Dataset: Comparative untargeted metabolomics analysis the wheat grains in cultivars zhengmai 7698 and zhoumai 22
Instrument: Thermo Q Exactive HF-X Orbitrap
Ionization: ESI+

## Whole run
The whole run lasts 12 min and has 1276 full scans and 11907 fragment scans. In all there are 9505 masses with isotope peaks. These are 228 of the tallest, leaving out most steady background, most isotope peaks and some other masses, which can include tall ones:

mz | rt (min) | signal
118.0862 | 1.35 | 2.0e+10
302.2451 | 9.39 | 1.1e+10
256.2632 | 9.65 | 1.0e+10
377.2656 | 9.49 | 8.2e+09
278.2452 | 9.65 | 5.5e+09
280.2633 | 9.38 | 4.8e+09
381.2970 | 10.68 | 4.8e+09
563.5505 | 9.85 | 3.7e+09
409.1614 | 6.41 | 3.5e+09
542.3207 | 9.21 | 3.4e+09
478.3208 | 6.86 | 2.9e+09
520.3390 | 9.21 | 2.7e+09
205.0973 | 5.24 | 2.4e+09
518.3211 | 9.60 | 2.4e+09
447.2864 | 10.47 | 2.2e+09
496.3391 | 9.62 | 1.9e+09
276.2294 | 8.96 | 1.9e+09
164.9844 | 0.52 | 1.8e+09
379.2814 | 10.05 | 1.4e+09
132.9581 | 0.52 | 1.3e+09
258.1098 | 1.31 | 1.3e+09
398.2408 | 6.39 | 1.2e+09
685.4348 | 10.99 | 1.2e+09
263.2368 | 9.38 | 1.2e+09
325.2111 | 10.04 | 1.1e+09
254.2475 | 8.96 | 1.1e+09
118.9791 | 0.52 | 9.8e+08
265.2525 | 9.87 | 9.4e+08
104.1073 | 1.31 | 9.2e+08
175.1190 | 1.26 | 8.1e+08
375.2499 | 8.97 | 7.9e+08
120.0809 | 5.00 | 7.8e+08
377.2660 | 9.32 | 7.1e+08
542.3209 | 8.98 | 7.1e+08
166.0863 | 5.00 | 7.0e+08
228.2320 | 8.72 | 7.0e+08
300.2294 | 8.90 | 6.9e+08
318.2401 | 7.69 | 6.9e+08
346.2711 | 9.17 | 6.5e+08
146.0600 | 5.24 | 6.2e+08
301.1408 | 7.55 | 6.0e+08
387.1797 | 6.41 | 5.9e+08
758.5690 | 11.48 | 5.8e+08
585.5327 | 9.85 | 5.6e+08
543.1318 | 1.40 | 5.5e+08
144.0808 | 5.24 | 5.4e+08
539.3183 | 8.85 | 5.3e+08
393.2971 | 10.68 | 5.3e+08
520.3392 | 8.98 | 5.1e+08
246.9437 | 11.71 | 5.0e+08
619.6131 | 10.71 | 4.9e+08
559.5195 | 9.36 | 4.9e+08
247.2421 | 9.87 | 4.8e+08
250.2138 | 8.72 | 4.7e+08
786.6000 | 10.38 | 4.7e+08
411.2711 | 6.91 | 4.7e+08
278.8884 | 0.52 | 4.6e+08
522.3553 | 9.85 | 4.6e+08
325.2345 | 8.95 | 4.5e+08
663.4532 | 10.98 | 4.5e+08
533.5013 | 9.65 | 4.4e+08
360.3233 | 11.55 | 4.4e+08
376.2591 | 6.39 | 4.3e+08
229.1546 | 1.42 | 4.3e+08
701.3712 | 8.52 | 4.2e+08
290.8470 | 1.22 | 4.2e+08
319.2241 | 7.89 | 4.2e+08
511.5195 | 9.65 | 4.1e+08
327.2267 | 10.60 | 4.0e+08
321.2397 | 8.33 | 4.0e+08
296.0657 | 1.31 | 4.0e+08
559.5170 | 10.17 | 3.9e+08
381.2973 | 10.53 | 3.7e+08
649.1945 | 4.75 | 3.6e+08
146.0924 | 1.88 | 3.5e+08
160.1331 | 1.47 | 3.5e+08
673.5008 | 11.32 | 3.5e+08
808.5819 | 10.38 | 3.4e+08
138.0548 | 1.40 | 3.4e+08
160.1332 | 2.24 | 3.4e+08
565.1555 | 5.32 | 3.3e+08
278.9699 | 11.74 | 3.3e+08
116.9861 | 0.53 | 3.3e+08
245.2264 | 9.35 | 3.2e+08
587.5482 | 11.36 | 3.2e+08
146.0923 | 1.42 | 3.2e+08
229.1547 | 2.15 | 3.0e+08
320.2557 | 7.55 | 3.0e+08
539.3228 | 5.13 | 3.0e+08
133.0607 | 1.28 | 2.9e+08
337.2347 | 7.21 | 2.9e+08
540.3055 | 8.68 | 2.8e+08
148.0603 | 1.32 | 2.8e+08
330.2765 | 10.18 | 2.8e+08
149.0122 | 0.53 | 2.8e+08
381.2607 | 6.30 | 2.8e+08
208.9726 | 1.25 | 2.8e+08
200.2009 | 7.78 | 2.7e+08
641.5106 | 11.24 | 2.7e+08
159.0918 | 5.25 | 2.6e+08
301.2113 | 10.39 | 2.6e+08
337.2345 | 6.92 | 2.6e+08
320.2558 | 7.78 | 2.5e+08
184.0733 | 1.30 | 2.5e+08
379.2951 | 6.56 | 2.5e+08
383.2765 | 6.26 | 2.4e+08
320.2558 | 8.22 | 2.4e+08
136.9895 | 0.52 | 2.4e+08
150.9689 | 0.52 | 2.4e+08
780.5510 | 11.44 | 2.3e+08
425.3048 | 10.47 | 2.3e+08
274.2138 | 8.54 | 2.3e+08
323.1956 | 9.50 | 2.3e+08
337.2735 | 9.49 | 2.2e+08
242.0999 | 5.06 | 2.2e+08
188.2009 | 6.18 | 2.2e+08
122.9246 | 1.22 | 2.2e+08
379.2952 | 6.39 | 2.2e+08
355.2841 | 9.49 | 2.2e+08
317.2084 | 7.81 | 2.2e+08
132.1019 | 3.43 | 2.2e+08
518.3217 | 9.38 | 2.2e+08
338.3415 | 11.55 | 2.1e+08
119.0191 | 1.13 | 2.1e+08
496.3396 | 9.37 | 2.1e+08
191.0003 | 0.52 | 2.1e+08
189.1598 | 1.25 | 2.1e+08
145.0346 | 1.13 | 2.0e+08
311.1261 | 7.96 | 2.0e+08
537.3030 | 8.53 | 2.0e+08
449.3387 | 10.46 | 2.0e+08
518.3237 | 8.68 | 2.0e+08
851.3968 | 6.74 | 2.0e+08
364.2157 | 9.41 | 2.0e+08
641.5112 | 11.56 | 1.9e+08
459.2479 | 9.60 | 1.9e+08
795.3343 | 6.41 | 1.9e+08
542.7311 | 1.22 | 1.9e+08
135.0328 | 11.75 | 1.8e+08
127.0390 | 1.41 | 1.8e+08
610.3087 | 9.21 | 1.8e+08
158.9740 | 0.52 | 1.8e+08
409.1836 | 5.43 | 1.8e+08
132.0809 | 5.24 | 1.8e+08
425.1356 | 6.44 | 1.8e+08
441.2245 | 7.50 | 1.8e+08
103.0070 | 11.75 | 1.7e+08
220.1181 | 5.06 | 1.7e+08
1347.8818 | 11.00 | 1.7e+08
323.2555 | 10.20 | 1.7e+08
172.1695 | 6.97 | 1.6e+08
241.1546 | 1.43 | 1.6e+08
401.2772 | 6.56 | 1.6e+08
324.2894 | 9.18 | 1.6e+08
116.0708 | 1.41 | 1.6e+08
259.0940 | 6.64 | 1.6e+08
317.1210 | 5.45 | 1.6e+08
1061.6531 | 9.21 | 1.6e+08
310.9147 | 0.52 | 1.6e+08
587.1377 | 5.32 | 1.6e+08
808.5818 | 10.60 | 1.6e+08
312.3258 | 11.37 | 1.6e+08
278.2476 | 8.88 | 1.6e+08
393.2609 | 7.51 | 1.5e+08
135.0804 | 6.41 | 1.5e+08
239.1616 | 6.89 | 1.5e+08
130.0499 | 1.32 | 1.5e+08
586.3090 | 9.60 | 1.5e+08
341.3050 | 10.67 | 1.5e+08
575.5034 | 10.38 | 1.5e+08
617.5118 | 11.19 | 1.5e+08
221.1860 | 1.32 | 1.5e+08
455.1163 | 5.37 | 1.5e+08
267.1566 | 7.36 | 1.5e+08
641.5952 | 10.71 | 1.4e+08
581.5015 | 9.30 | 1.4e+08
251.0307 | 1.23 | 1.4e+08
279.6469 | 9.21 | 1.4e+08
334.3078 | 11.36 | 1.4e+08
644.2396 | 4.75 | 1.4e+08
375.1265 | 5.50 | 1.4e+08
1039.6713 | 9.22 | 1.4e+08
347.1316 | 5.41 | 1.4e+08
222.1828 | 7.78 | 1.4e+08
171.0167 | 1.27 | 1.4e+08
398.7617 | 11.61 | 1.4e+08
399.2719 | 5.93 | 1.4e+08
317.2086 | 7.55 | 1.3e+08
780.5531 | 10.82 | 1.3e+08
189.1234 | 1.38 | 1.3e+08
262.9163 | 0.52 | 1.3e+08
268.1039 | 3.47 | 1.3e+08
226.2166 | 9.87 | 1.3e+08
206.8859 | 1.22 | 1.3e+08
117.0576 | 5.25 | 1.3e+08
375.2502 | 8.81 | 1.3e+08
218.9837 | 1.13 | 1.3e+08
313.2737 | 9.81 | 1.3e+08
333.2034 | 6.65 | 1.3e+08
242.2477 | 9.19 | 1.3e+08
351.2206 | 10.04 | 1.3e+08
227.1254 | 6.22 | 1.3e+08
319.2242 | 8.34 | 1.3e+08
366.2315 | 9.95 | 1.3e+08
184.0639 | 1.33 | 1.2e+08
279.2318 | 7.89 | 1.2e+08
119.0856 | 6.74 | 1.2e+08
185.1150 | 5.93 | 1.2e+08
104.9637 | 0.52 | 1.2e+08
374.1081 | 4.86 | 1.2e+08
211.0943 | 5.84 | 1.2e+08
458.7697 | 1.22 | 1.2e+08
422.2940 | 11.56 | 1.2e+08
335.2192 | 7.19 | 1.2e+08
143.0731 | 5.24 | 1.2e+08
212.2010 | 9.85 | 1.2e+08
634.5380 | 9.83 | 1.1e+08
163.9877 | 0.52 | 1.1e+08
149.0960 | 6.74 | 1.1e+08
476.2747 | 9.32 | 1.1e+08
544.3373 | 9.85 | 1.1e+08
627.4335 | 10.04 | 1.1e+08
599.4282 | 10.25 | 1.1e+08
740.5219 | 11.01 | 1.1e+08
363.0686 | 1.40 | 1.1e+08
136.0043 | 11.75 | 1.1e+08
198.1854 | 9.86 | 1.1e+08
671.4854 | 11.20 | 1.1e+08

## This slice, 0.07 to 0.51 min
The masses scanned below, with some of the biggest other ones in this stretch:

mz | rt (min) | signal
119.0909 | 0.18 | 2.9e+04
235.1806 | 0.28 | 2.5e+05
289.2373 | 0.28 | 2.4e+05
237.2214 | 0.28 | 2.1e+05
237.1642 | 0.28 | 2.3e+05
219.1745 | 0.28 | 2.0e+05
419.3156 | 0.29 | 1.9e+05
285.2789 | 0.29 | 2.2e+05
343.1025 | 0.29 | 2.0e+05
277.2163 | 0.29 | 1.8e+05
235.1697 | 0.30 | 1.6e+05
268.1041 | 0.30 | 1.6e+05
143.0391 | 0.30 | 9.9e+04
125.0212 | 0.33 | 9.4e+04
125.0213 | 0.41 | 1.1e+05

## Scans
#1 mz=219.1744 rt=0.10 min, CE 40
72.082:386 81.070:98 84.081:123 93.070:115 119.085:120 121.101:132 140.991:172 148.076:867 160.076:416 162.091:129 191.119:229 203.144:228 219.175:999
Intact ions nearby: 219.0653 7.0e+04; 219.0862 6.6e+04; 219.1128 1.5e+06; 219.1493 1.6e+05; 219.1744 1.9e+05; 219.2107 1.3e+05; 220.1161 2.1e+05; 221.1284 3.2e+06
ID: Low-mass fragments fit 121.101 C9H13+, 93.070 C7H9+, 81.070 C6H9+. No confident formula. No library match. The spectrum may be mixed.

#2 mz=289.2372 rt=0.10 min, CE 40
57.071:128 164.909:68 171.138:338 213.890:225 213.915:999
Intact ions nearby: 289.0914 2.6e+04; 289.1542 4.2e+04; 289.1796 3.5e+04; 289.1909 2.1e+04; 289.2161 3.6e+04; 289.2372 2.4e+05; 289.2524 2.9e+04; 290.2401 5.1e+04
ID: Ion formula C16H33O4+; adduct and structure open. This scan alone may not settle the call. Much of the strong signal is not assigned to this ion. The spectrum may be mixed.

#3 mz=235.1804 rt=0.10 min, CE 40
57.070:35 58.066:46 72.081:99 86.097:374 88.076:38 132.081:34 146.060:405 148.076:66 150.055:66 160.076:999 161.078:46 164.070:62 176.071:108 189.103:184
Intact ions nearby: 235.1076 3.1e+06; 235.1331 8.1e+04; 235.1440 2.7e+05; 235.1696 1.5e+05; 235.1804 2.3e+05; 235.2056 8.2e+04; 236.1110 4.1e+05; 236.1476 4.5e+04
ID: Best ion formula, uncertain: C14H23N2O+. The spectrum may be mixed.

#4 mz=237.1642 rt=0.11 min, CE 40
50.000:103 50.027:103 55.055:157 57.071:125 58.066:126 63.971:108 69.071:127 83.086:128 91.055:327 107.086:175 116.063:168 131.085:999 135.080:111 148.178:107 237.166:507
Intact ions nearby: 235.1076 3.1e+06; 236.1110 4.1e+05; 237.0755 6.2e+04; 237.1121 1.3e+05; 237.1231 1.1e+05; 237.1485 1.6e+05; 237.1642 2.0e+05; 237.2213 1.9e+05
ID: Best ion formula, uncertain: C18H21+. This scan alone may not settle the call. (p = 0.84) The spectrum may be mixed.
Assigned peaks: 55.055 C4H7+; 57.071 C4H9+; 69.071 C5H9+; 83.086 C6H11+; 91.055 C7H7+; 107.086 C8H11+; 116.063 C9H8+•; 131.085 C10H11+; 237.166 precursor

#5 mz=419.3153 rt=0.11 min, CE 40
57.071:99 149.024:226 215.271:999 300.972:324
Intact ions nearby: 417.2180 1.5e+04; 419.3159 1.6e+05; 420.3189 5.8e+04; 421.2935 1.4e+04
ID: Ion formula C26H43O4+; adduct and structure open. This scan alone may not settle the call. Much of the strong signal is not assigned to this ion.

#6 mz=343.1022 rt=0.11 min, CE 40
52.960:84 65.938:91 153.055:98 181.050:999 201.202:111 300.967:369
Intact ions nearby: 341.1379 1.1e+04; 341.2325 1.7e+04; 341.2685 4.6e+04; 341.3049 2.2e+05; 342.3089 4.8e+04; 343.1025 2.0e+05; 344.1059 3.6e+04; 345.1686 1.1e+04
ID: Ion C15H19O9+, likely [M+H]+ of C15H18O9; structure open. This scan alone may not settle the call. (p = 0.88).
Assigned peaks: 153.055 C8H9O3+; 181.050 C9H9O4+

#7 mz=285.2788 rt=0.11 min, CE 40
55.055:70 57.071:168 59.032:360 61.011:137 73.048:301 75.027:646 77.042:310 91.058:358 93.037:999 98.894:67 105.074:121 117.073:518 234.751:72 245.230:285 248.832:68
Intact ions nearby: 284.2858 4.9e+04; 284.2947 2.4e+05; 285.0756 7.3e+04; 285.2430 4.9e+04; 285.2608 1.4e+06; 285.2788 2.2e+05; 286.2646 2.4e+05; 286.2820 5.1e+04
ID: Low-mass fragments fit 57.071 C4H9+, 55.055 C4H7+. No confident formula. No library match. The spectrum may be mixed.

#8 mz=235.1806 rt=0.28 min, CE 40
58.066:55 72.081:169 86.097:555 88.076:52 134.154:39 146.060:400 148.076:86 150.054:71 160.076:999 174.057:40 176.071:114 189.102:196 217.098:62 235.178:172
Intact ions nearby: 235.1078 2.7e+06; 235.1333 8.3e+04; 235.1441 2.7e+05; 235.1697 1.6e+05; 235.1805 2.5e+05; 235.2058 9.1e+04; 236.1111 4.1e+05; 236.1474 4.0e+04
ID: Best ion formula, uncertain: C14H23N2O+. The spectrum may be mixed.

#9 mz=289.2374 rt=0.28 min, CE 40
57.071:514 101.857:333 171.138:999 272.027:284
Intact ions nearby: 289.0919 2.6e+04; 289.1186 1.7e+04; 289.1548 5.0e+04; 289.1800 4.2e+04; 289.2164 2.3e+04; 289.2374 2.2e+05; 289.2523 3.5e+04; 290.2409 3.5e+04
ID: Ion formula C16H33O4+; adduct and structure open. (p = 0.93).
Assigned peaks: 57.071 C4H9+; 171.138 C10H19O2+

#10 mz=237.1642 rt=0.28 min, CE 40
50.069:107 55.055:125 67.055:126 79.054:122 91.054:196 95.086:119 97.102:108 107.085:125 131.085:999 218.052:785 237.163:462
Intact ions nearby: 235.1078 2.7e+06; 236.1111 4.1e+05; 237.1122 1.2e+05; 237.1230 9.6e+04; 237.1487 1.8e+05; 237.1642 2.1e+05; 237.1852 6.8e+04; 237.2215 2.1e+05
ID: Best ion formula, uncertain: C18H21+. This scan alone may not settle the call. (p = 0.84) The spectrum may be mixed.
Assigned peaks: 55.055 C4H7+; 67.055 C5H7+; 79.054 C6H7+; 91.054 C7H7+; 95.086 C7H11+; 97.102 C7H13+; 107.085 C8H11+; 131.085 C10H11+; 237.163 precursor

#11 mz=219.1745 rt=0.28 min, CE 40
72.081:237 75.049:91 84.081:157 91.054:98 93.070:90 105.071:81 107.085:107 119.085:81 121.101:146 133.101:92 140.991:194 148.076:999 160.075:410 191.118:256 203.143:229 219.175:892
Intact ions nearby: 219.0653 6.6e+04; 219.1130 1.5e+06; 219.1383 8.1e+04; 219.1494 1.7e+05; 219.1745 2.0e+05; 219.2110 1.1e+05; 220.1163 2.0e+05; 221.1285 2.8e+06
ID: Low-mass fragments fit 121.101 C9H13+, 107.085 C8H11+, 93.070 C7H9+, 91.054 C7H7+. No confident formula. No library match. The spectrum may be mixed.

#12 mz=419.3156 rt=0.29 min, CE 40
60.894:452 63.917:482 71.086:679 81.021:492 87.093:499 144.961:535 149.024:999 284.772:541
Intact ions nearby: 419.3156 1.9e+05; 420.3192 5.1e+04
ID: Ion formula C26H43O4+; adduct and structure open. Much of the strong signal is not assigned to this ion.

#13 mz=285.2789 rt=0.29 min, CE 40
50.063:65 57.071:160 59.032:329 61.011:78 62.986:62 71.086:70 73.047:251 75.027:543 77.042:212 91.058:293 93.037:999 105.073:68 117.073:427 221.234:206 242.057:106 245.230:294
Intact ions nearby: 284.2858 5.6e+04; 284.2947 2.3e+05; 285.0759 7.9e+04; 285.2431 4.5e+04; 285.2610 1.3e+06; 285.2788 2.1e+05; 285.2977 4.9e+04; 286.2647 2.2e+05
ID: Best ion formula, uncertain: C18H37O2+. This spectrum alone may not be enough to confirm it. Much of the strong signal is not assigned to this ion. The spectrum may be mixed.

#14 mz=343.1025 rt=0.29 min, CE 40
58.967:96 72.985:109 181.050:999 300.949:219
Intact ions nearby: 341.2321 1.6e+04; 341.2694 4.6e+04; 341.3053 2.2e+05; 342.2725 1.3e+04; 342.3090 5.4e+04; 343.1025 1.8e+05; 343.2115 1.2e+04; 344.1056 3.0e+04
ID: Best ion formula, uncertain: C15H19O9+. (p = 0.81).
Assigned peaks: 181.050 C9H9O4+

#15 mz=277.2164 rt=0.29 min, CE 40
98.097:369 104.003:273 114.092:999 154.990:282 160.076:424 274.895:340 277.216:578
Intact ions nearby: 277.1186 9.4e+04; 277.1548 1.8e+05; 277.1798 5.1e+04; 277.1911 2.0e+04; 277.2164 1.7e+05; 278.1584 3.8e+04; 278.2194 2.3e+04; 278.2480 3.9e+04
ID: Best ion formula, uncertain: C18H29O2+. This ion alone may not settle the call. The spectrum may be mixed.

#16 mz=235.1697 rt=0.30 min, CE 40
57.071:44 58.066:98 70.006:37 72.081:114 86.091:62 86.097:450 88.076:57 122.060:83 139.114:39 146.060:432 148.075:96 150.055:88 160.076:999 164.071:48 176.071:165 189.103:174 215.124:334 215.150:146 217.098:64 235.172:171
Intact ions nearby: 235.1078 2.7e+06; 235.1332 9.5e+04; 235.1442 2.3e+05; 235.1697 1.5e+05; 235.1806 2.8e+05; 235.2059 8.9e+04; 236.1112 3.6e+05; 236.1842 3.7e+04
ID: Low-mass fragments fit 86.097 C5H12N+, 72.081 C4H10N+, 58.066 C3H8N+. No confident formula. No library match. The spectrum may be mixed.

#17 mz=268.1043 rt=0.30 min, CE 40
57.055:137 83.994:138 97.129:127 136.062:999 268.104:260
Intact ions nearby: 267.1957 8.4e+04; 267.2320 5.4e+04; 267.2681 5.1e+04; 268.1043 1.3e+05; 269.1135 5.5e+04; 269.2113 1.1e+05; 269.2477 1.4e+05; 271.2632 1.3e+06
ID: Best ion formula, uncertain: C10H14N5O4+. (p = 0.62).
Structure candidates for C10H13N5O4 [M+H]+, most likely first: 2-(6-aminopurin-9-yl)-5-methoxyoxolane-3,4-diol, COC1OC(n2cnc3c(N)ncnc32)C(O)C1O: 0.26; Adenosine, Nc1ncnc2c1ncn2C1OC(CO)C(O)C1O: 0.04; 2-(hydroxymethyl)-5-(2-imino-1H-purin-9-yl)oxolane-3,4-diol, N=c1nc2c(c[nH]1)ncn2C1OC(CO)C(O)C1O: 0.04; other: 0.66
Assigned peaks: 136.062 C5H6N5+; 268.104 precursor

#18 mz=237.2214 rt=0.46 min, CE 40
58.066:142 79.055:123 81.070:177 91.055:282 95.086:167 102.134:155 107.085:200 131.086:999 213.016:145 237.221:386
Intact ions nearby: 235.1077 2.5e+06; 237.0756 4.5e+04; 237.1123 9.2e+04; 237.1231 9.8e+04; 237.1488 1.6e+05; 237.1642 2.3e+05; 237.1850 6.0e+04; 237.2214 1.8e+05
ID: Best ion formula, uncertain: C16H29O+. This scan alone may not settle the call. The spectrum may be mixed.

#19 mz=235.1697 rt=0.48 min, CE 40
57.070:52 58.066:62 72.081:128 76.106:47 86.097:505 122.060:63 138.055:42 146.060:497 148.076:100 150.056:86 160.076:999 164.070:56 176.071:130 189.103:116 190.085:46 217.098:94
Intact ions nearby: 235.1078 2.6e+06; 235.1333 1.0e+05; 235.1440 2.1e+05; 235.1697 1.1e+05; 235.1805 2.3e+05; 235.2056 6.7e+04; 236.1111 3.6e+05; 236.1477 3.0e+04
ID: Low-mass fragments fit 86.097 C5H12N+, 72.081 C4H10N+, 58.066 C3H8N+, 57.070 C4H9+. No confident formula. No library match. The spectrum may be mixed.

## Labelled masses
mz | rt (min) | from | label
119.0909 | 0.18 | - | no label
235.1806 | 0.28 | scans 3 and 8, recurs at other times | tentatively C14H23N2O+ (the spectrum may be mixed) (perhaps background, or a peak's tail)
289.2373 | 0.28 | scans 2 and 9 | probably C16H33O4+ (the spectrum may be mixed)
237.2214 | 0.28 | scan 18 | tentatively C16H29O+ (the spectrum may be mixed)
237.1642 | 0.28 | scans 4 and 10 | tentatively C18H21+ (the spectrum may be mixed)
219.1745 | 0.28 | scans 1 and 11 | no label
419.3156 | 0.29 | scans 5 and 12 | probably C26H43O4+ (the spectrum may be mixed)
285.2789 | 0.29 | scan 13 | tentatively C18H37O2+ (the spectrum may be mixed)
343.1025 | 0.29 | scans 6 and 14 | probably C15H18O9 [M+H]+
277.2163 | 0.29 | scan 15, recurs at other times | tentatively C18H29O2+ (the spectrum may be mixed) (perhaps background, or a peak's tail)
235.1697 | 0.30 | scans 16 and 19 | no label
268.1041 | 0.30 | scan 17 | tentatively C10H14N5O4+
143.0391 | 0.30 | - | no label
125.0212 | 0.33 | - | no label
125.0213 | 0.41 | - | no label